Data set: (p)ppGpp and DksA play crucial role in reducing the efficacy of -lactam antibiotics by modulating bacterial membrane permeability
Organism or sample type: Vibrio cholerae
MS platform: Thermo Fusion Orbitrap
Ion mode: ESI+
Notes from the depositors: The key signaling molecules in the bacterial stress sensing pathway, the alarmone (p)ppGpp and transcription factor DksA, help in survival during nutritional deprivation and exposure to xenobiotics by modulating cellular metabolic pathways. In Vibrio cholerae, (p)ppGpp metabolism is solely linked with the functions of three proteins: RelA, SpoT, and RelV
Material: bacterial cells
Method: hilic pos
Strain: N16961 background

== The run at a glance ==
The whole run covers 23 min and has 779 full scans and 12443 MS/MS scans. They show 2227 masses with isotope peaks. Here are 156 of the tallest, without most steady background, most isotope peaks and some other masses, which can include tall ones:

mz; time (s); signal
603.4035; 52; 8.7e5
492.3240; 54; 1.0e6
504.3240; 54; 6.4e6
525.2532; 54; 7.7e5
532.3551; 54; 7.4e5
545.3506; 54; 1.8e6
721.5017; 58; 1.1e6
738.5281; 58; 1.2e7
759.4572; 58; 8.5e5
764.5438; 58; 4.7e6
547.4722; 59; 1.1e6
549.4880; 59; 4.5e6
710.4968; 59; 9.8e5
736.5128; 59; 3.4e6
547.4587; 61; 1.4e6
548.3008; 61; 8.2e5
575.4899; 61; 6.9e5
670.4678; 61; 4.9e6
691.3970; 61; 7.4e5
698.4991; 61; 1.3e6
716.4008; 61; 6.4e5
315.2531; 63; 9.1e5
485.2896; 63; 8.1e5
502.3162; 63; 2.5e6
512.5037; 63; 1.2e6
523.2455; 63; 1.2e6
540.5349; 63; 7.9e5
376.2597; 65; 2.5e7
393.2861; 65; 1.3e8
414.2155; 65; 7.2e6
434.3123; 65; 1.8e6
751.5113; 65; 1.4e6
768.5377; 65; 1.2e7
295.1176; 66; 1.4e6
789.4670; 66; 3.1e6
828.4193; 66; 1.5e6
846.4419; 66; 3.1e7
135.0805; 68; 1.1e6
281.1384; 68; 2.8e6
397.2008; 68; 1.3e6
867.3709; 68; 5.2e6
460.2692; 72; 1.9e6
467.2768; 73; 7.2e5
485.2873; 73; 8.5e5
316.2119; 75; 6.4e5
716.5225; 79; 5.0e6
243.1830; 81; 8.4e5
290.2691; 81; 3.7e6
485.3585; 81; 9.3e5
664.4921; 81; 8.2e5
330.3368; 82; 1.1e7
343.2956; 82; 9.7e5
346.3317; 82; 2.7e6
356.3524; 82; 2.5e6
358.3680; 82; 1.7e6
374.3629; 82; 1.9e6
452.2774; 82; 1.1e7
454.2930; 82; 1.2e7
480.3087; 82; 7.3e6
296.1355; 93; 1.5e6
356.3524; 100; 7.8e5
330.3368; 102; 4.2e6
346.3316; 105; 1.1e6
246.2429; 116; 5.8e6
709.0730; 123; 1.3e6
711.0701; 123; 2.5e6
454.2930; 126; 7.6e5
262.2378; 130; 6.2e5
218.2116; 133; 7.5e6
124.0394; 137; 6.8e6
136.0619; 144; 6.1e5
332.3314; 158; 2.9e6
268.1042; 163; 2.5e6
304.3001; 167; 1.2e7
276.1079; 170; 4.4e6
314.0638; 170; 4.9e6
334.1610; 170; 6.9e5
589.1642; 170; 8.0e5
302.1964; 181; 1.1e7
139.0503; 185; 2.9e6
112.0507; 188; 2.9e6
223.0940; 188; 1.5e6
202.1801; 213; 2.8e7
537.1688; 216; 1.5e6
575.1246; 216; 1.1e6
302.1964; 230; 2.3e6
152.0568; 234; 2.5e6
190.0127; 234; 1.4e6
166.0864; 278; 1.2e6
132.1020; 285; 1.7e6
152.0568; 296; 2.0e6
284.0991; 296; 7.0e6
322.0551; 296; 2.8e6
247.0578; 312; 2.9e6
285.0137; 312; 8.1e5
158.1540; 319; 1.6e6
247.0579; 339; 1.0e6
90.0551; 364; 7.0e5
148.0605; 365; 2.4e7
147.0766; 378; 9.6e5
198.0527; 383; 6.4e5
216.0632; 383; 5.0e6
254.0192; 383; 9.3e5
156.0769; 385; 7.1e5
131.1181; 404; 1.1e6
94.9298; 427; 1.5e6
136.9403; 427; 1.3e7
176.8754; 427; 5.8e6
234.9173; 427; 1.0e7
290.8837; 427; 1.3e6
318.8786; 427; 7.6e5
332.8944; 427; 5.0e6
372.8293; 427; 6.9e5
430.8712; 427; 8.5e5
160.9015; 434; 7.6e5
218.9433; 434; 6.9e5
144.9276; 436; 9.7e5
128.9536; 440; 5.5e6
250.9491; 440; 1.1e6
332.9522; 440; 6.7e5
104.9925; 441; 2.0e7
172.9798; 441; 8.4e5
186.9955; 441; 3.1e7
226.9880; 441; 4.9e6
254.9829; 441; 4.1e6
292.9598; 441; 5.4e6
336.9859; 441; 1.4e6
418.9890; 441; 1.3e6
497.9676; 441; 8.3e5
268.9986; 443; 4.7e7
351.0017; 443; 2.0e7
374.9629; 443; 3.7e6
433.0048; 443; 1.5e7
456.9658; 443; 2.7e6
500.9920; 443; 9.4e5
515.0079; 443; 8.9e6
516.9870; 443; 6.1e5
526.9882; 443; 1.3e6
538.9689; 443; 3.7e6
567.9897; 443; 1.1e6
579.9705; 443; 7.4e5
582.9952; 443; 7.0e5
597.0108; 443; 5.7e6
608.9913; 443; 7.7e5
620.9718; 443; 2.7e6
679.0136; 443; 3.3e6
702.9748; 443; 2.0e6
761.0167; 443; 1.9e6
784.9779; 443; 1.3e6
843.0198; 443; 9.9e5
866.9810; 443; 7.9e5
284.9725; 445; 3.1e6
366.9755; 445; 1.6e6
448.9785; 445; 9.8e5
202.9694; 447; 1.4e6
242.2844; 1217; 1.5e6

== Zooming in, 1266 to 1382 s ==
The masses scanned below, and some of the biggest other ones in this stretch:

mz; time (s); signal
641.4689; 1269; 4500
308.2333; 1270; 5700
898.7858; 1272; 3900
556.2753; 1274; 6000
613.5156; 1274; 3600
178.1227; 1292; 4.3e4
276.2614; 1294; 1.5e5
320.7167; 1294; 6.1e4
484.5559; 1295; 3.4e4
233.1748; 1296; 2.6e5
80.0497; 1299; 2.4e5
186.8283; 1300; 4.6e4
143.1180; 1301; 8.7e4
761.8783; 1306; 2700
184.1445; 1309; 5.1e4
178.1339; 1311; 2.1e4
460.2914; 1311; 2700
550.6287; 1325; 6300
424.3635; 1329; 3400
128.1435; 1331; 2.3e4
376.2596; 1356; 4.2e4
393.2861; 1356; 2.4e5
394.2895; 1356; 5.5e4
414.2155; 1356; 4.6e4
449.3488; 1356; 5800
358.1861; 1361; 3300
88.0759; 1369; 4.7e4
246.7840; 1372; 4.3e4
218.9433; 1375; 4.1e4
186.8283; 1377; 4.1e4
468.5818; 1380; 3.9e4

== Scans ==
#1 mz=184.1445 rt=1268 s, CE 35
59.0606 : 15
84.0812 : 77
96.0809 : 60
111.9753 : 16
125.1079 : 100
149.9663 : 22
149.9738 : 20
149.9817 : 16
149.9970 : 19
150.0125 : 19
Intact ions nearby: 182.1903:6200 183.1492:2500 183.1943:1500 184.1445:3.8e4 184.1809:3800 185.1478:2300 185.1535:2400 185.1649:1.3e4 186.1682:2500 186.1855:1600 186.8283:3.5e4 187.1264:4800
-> Best ion formula, uncertain: C9H18N3O+. Estimated probability 0.82.
Peak formulas, by exact mass: 59.0606: C2H7N2+ | 84.0812: C5H10N+ | 96.0809: C6H10N+ loss of C3H8N2O | 125.1079: C7H13N2+ loss of C2H5NO

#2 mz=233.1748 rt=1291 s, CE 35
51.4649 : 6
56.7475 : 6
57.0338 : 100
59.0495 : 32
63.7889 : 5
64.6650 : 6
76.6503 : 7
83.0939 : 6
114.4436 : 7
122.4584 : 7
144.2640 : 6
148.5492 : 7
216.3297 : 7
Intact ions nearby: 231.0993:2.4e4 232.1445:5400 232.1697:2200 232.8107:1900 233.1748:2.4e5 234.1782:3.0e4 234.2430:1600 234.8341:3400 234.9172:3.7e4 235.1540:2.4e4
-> The ion is C12H25O4+. Estimated probability 0.97.
Peak formulas, by exact mass: 57.0338: C3H5O+ | 59.0495: C3H7O+
Structure candidates, most likely first: 0.07 CC=COC(C)COCC(C)OCC(C)O as [M+H]+ (in silico) | 0.04 Tetrapropylene glycol, CC(O)COC(C)COC(C)COC(C)CO as [M+H-H2O]+ | 0.04 CC=COCC(C)OCC(C)OCC(C)O as [M+H]+ | 0.85 none of these

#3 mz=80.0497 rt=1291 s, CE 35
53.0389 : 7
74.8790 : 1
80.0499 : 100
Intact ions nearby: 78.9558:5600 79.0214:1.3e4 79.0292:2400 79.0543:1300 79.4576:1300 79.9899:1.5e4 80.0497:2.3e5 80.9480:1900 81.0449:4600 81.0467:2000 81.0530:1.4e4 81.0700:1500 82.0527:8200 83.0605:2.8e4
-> The ion is C5H6N+. A better scan would help confirm this. Estimated probability 0.98.
Peak formulas, by exact mass: 53.0389: C4H5+ loss of HCN | 80.0499: C5H6N+ precursor

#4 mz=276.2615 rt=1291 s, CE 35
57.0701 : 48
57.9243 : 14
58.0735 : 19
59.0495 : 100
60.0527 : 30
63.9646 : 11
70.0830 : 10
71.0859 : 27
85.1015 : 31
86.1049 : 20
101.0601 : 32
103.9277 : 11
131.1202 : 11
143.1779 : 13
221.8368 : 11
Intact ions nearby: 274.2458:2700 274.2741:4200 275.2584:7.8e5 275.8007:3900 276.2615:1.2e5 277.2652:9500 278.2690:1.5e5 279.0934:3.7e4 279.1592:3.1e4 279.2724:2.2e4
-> Ion C16H35O3+, likely [M+H]+ of C16H34O3; structure open. What was isolated is the M+1 isotope of that ion. Estimated probability 0.92.

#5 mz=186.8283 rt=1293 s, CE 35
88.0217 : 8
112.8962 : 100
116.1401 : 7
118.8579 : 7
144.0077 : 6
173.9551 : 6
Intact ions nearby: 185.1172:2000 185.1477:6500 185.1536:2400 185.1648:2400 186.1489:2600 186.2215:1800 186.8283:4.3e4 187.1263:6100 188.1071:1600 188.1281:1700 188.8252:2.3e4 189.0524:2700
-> Likely inorganic or metal-containing ion. Estimated probability 0.65.

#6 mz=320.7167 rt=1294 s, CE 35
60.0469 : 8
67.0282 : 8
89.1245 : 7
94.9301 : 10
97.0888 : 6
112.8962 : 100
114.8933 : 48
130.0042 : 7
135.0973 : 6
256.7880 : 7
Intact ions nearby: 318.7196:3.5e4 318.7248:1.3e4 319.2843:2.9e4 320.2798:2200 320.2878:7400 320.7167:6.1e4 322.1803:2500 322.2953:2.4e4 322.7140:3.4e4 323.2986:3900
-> Likely inorganic or metal-containing ion. A better scan would help confirm this. Estimated probability 0.78.

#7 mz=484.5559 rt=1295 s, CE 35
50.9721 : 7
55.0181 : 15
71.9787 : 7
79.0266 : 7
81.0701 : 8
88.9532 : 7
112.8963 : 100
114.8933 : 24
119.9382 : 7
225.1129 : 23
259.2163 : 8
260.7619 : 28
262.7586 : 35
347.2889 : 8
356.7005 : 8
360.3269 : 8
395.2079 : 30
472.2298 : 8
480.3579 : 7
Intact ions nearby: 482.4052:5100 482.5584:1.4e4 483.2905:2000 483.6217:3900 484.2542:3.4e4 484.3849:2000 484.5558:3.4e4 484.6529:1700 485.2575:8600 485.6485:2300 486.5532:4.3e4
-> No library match. No confident formula. The spectrum may be mixed.

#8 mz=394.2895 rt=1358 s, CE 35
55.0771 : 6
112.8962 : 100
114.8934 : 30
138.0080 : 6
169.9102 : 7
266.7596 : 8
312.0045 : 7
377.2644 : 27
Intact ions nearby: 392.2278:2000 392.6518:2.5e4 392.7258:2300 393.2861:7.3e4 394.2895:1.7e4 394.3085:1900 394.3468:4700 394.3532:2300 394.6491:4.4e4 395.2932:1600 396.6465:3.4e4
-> Best ion formula, uncertain: C21H37N4O3+. What was isolated is the M+1 isotope of that ion. The spectrum may be mixed.

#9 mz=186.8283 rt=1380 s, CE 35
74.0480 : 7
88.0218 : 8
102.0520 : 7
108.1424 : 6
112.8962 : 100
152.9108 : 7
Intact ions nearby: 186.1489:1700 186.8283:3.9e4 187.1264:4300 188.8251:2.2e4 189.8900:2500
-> Likely inorganic or metal-containing ion. A better scan would help confirm this. Estimated probability 0.78.

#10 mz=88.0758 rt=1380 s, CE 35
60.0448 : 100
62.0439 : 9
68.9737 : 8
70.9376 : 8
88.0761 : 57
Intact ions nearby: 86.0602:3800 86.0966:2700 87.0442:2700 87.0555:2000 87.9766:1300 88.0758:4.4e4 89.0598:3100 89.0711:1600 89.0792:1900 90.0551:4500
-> Ion C4H10NO+, likely [M+H]+ of C4H9NO; structure open. Estimated probability 0.83.
Peak formulas, by exact mass: 60.0448: C2H6NO+ loss of C2H4 | 88.0761: C4H10NO+ precursor

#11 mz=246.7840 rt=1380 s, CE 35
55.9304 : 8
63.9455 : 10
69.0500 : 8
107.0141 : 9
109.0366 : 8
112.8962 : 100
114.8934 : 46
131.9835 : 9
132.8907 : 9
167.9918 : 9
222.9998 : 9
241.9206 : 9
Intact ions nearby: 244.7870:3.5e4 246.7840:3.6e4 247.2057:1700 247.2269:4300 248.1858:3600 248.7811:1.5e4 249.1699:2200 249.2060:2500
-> Likely inorganic or metal-containing ion. A better scan would help confirm this. Estimated probability 0.78.

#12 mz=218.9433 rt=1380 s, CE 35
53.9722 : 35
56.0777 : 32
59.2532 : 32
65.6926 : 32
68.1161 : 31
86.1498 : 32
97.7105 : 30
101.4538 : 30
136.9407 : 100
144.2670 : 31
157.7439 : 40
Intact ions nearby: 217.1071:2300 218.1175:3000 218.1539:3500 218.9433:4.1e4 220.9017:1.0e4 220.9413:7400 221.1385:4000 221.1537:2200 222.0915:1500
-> Likely inorganic or metal-containing ion. A better scan would help confirm this. Estimated probability 0.78.

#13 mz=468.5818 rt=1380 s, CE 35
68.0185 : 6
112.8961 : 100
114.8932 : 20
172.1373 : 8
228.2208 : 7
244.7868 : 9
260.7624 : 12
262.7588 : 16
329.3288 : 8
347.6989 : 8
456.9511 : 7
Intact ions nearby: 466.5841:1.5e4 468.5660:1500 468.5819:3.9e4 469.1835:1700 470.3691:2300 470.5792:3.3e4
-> Likely inorganic or metal-containing ion. Estimated probability 0.80.

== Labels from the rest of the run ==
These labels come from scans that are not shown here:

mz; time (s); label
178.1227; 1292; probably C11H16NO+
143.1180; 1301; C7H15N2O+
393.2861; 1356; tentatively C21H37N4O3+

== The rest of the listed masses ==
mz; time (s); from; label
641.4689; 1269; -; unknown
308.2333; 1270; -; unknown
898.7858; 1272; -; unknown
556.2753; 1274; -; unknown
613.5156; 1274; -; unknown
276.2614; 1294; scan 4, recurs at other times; perhaps an isotope peak of C16H35O3+ (perhaps background, or a peak's tail)
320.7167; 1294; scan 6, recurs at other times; probably an inorganic or metal-containing ion (perhaps background, or a peak's tail)
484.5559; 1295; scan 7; unknown
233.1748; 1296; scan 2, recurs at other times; C12H25O4+ (perhaps background, or a peak's tail)
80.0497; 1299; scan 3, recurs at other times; probably C5H6N+ (perhaps background, or a peak's tail)
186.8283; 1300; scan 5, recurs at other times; probably an inorganic or metal-containing ion (perhaps background, or a peak's tail)
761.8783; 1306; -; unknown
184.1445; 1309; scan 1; tentatively C9H18N3O+
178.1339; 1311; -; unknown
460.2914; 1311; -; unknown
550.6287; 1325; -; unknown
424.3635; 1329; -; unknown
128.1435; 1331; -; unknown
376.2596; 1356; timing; probably [M+H]+ of the molecule that gives 393.2861 (tentatively C21H33N3O3)
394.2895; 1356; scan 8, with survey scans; probably an isotope peak of 393.2861
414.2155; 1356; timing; probably [M+K]+ of the molecule that gives 393.2861 (tentatively C21H33N3O3)
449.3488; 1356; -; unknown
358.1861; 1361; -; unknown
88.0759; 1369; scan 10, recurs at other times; probably C4H9NO [M+H]+ (perhaps background, or a peak's tail)
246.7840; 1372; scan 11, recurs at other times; probably an inorganic or metal-containing ion (perhaps background, or a peak's tail)
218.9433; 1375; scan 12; probably an inorganic or metal-containing ion
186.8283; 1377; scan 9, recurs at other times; probably an inorganic or metal-containing ion (perhaps background, or a peak's tail)
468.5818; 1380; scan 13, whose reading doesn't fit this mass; unknown

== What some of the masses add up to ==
- At 1356 s, 3 masses probably come from one molecule, C21H33N3O3: 393.2861 [M+NH4]+, 376.2596 [M+H]+ and 414.2155 [M+K]+.